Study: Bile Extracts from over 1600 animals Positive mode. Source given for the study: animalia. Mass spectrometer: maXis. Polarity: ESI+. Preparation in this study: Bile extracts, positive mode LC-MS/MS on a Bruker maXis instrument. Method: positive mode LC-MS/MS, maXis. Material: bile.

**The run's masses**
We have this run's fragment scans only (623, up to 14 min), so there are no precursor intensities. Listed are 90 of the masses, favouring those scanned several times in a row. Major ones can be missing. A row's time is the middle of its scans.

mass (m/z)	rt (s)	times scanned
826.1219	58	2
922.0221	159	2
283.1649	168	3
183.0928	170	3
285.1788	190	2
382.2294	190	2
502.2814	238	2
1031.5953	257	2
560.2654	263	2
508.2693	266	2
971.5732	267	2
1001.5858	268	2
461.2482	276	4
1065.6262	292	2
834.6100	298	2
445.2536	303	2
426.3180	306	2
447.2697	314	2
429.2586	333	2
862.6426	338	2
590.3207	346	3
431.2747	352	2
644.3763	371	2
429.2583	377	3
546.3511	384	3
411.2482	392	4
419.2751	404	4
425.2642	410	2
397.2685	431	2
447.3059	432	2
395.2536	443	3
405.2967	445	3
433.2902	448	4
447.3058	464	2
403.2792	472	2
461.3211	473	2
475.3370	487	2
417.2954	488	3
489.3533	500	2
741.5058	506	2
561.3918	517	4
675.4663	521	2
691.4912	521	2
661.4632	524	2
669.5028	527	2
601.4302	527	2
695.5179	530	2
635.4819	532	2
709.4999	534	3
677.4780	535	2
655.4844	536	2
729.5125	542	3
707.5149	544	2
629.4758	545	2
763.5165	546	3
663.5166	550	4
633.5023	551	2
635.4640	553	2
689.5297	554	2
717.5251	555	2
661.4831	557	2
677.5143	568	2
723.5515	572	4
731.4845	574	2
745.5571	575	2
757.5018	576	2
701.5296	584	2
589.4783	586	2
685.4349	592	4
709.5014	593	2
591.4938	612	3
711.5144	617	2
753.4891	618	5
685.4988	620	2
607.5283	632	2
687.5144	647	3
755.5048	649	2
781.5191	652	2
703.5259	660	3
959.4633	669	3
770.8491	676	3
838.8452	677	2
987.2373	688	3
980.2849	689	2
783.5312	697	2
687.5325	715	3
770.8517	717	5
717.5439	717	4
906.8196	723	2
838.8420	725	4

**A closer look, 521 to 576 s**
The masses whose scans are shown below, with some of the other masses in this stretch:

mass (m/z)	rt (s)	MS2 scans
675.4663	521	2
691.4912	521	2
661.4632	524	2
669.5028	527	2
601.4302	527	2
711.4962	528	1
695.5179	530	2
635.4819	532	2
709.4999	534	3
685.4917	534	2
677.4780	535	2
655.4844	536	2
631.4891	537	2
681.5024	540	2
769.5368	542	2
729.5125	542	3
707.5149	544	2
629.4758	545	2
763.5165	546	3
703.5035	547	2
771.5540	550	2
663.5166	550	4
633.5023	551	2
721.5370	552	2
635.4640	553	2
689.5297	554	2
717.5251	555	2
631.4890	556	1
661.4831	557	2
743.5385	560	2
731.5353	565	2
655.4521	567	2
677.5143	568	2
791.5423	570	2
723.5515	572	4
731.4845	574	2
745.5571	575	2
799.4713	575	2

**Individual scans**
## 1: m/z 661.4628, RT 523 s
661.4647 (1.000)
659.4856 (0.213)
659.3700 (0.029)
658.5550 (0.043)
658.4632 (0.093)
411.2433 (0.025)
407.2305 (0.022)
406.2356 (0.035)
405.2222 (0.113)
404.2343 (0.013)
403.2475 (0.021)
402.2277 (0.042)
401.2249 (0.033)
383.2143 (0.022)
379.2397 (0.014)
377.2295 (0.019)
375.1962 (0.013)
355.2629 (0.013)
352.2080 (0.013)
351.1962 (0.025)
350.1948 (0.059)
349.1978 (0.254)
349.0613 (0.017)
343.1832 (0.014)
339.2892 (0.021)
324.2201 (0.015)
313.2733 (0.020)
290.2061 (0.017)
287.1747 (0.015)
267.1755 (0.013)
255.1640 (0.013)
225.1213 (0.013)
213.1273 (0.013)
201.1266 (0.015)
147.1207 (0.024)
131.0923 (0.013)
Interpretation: Ion formula probably C37H66NaO8+.

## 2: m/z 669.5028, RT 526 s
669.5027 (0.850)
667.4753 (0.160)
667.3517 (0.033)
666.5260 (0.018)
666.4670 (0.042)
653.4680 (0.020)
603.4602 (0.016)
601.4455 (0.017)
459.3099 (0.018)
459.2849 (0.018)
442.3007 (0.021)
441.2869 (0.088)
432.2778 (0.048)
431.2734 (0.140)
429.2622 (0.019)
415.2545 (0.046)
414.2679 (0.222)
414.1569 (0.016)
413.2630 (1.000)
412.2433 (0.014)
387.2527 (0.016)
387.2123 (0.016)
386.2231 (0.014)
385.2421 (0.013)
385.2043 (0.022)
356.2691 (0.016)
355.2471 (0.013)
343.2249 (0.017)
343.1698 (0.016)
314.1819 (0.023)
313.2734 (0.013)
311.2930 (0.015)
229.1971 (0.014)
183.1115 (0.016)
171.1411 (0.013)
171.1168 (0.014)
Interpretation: Tentative formulas, best first: C35H70N2NaO8+, score 0.09.

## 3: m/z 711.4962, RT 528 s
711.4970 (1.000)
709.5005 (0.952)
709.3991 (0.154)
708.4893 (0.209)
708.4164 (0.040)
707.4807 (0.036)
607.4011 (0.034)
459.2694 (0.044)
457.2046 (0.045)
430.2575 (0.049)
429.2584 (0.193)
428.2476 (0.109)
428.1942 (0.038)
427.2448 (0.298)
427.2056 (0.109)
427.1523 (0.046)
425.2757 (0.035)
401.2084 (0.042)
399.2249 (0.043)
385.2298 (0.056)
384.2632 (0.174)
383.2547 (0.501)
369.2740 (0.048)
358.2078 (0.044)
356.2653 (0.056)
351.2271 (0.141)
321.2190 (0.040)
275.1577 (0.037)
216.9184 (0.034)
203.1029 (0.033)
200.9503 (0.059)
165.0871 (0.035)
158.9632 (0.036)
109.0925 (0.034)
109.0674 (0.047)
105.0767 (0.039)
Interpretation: Ion formula probably C38H73NaO8P+. This ion alone may not settle the call.

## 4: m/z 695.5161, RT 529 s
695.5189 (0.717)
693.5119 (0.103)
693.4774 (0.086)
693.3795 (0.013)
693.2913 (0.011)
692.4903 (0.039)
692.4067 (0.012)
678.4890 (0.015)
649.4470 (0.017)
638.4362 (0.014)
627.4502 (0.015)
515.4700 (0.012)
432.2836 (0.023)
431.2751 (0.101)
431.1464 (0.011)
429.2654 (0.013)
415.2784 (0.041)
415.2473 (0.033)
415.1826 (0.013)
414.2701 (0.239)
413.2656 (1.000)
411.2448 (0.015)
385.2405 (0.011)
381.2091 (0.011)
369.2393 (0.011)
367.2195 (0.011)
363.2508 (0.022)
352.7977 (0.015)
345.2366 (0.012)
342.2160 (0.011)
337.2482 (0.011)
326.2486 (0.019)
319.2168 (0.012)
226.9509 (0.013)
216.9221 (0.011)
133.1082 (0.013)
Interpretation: Likely CCCCCCCCC=CCCCCCCCC(=O)OC1CCC2(C)C(C1)CC(O)C1C2CC(O)C2(C)C(C(C)CCC(=O)O)CCC12 or a close isomer (C42H72O6, [M+Na]+). Confidence 0.79. Class: Steroids and steroid derivatives.
Fragment ions: 695.5189 = C42H72NaO6+ (precursor); 431.2751 = C24H40NaO5+; 415.2784 = C24H40NaO4+
Structure candidates for C42H72O6 [M+Na]+, most likely first: CCCCCCCCC=CCCCCCCCC(=O)OC1CCC2(C)C(C1)CC(O)C1C2CC(O)C2(C)C(C(C)CCC(=O)O)CCC12, p=0.46; none of these, p=0.54

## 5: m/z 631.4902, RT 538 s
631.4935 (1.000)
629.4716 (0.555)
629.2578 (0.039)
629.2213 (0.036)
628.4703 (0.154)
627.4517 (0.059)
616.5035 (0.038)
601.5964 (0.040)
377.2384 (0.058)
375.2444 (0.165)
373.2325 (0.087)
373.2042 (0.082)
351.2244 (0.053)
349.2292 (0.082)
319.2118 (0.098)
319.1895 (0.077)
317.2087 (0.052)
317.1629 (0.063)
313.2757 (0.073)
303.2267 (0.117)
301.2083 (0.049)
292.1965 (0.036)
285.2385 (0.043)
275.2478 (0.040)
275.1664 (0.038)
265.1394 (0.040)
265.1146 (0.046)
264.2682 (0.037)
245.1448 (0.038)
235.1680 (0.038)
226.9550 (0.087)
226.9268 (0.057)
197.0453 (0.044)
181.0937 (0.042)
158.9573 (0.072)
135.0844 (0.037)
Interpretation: Ion formula C37H68NaO6+; adduct and structure open. A better scan would help confirm this.

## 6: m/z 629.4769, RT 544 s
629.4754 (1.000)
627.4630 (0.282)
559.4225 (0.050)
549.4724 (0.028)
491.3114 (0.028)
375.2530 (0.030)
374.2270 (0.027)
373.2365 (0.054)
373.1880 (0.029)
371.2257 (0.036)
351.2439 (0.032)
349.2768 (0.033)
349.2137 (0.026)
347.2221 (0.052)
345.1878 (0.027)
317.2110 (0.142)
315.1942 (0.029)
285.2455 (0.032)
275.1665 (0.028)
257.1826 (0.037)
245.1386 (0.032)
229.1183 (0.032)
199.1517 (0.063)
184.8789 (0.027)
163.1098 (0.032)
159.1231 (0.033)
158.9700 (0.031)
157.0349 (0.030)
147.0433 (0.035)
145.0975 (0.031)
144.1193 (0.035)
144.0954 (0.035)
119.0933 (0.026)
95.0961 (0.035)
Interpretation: Ion formula probably C37H66NaO6+. A better scan would help confirm this.

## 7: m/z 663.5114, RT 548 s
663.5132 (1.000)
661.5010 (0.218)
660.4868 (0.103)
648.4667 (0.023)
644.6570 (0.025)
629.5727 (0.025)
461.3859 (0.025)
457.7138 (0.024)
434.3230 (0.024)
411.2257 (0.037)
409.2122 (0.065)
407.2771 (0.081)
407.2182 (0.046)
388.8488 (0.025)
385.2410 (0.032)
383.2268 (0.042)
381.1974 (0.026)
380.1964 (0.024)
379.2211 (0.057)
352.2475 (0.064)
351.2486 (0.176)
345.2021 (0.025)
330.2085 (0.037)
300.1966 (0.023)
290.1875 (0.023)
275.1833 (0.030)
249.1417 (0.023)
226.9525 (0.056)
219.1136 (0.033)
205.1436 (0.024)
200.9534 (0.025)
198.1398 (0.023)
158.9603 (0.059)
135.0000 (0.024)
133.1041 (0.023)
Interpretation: Ion formula probably C38H72NaO7+. A better scan would help confirm this.

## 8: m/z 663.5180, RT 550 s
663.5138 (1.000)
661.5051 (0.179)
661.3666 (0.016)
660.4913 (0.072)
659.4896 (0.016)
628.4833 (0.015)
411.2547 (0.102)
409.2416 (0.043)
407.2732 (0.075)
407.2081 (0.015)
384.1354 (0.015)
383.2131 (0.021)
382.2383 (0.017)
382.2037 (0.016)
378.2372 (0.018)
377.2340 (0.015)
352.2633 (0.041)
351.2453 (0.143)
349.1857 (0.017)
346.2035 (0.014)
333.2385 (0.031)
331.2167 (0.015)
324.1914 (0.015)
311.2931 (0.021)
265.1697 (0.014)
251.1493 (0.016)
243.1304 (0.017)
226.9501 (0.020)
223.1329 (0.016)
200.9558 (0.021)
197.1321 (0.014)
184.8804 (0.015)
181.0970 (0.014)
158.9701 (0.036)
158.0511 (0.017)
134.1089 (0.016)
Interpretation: Ion formula probably C38H72NaO7+. A better scan would help confirm this.

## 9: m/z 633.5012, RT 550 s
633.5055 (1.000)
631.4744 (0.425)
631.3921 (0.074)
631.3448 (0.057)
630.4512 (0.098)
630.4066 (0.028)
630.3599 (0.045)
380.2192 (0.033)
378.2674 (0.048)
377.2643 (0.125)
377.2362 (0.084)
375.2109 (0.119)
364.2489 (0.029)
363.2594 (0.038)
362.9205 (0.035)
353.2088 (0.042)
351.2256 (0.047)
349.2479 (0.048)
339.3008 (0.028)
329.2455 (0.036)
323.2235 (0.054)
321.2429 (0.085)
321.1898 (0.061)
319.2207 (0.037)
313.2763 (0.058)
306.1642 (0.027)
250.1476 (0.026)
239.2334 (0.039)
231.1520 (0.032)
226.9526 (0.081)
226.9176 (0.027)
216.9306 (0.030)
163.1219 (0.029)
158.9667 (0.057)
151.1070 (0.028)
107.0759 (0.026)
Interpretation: Ion formula probably C37H70NaO6+. A better scan would help confirm this.

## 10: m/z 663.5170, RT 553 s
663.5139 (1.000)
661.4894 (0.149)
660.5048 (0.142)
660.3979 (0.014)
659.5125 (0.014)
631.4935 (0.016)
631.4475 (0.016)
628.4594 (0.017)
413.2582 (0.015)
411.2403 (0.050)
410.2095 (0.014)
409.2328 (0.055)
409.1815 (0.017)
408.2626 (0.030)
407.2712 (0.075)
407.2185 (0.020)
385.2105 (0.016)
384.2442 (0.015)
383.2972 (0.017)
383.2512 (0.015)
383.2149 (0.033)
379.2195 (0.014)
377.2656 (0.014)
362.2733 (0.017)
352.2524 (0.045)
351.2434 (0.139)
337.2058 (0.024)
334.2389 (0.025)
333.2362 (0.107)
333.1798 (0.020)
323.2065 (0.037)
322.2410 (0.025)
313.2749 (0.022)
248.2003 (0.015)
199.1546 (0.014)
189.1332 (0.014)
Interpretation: Ion formula probably C38H72NaO7+. A better scan would help confirm this.

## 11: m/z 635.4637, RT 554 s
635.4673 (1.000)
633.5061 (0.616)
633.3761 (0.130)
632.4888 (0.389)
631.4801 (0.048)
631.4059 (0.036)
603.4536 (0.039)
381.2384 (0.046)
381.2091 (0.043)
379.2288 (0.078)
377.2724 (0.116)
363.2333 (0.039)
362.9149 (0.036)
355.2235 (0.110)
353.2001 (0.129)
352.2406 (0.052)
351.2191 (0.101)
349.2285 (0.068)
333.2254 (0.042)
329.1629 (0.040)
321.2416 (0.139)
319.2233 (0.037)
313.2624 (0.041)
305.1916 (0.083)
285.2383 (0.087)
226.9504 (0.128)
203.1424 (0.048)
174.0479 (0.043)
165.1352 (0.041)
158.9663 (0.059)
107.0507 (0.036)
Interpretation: Ion formula probably C34H68O8P+. A better scan would help confirm this.

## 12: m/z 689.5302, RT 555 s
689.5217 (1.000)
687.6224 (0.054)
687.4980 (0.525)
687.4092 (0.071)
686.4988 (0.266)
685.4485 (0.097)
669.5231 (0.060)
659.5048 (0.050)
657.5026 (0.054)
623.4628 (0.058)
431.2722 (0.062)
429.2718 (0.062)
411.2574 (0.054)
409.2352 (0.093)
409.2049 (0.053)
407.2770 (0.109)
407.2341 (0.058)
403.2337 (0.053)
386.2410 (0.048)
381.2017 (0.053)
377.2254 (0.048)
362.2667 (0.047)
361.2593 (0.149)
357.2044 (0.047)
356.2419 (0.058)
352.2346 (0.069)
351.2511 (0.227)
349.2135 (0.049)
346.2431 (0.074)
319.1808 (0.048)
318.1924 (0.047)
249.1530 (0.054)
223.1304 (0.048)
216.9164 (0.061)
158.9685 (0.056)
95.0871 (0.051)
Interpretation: Neutral losses: HF to 669.5231, CH4O to 657.5026. Low-mass fragments fit 95.0871 C7H11+.

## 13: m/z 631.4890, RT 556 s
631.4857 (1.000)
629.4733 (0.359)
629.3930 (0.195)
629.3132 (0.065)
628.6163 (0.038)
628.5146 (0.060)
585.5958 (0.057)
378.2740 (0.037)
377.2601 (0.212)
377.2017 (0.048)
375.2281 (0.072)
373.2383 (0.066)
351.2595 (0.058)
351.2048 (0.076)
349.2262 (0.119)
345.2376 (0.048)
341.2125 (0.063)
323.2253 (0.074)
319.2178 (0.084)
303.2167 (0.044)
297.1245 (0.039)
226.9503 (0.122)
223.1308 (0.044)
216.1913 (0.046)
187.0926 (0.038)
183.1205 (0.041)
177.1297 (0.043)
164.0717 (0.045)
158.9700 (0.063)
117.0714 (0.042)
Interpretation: Ion formula C37H68NaO6+; adduct and structure open. A better scan would help confirm this.

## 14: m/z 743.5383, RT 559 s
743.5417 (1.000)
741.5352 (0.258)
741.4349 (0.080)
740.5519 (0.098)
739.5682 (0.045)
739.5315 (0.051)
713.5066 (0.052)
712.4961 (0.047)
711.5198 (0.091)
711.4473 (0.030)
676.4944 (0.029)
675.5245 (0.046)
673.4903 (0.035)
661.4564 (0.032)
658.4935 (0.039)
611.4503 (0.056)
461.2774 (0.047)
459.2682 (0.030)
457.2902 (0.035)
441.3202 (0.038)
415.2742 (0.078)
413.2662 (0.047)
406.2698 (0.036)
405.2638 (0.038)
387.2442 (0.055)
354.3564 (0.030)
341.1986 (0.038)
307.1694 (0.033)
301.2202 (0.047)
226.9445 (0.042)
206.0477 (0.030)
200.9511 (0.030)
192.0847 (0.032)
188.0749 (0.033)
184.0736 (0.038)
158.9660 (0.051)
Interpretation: Neutral losses: CH5N to 712.4961, CH4O to 711.5198.

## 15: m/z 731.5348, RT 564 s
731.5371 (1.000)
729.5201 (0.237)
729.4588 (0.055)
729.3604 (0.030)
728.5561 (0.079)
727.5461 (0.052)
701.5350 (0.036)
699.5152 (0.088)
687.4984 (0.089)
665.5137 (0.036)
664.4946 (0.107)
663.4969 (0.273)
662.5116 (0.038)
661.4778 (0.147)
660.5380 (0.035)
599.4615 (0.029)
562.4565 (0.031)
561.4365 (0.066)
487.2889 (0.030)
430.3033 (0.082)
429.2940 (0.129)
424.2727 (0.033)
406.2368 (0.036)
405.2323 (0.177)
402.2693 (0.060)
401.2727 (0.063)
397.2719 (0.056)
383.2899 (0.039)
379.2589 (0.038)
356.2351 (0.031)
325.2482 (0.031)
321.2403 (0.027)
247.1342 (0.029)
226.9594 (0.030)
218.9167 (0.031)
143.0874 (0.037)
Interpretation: Ion formula probably C39H76N2O8P+. This ion alone may not settle the call.

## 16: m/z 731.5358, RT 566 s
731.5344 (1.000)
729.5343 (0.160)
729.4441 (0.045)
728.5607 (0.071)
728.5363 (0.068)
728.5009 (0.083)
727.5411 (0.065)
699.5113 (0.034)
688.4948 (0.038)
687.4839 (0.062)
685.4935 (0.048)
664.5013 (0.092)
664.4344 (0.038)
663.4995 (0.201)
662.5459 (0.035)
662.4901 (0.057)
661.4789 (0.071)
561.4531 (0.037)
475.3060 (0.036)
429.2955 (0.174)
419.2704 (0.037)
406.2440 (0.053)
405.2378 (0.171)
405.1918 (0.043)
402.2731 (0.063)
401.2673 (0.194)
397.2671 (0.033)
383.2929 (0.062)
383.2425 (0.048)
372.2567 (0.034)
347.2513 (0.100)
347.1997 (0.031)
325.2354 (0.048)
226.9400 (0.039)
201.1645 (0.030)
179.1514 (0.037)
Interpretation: Tentatively the lipid PE 34:3 (C39H72NO8P, [M+NH4]+). This ion alone may not settle the call. Confidence 0.64.
Fragment ions: 731.5344 = C39H76N2O8P+ (precursor); 699.5113 = C38H72N2O7P+ loss of CH4O; 688.4948 = C37H71NO8P+ loss of C2H5N; 685.4935 = C37H70N2O7P+ loss of C2H6O; 419.2704 = C20H40N2O5P+; 372.2567 = C23H34NO3+; 201.1645 = C15H21+

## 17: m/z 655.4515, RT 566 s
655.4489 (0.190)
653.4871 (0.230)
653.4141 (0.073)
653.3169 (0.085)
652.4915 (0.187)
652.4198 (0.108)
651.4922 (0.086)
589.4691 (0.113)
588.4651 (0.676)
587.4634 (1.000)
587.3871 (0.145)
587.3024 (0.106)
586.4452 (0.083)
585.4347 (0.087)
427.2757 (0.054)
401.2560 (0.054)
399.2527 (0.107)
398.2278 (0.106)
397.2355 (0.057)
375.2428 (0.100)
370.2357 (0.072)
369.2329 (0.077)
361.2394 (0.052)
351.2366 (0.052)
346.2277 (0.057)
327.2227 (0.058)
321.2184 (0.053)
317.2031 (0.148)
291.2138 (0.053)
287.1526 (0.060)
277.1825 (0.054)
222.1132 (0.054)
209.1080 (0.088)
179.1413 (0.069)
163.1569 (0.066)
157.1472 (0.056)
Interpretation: Neutral losses: C5H8 to 587.3871. Low-mass fragments fit 163.1569 C6H19N4O+.

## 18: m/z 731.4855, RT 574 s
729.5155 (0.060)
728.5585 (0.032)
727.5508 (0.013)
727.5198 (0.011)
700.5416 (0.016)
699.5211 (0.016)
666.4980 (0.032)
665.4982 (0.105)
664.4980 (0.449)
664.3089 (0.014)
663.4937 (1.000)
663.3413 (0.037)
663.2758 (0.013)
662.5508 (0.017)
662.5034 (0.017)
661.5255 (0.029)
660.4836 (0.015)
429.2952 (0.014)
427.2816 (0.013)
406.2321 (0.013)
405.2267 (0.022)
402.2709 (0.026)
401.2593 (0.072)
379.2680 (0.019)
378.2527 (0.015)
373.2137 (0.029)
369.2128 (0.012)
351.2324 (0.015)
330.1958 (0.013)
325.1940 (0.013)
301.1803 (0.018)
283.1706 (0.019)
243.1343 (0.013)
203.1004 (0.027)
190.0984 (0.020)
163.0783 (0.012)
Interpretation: Tentative formulas, best first: C39H72O10P+, score 0.15.

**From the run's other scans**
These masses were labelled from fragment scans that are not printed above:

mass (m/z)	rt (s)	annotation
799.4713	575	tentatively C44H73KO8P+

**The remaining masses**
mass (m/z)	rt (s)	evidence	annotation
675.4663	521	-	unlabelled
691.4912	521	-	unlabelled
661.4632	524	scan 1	tentatively C37H66NaO8+
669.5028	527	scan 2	unlabelled
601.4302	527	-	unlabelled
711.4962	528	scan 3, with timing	tentatively C38H73NaO8P+, though it may just be [M+K]+ of the molecule that gives 695.5179 (C42H72O6)
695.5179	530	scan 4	likely CCCCCCCCC=CCCCCCCCC(=O)OC1CCC2(C)C(C1)CC(O)C1C2CC(O)C2(C)C(C(C)CCC(=O)O)CCC12 or an isomer, C42H72O6 [M+Na]+
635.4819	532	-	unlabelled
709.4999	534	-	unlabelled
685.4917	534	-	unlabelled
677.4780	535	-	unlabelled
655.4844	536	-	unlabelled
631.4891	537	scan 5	probably C37H68NaO6+
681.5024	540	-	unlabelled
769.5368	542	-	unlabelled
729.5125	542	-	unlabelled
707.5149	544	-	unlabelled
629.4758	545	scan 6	tentatively C37H66NaO6+
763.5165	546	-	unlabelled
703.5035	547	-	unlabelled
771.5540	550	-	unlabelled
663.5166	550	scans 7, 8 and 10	tentatively C38H72NaO7+
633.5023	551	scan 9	tentatively C37H70NaO6+
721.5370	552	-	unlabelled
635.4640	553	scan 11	tentatively C34H68O8P+
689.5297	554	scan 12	unlabelled
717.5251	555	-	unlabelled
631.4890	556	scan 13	probably C37H68NaO6+
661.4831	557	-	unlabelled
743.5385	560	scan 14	unlabelled
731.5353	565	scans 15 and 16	tentatively PE 34:3, C39H72NO8P [M+NH4]+
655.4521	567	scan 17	unlabelled
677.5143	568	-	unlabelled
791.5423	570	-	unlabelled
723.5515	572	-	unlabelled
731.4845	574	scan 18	unlabelled
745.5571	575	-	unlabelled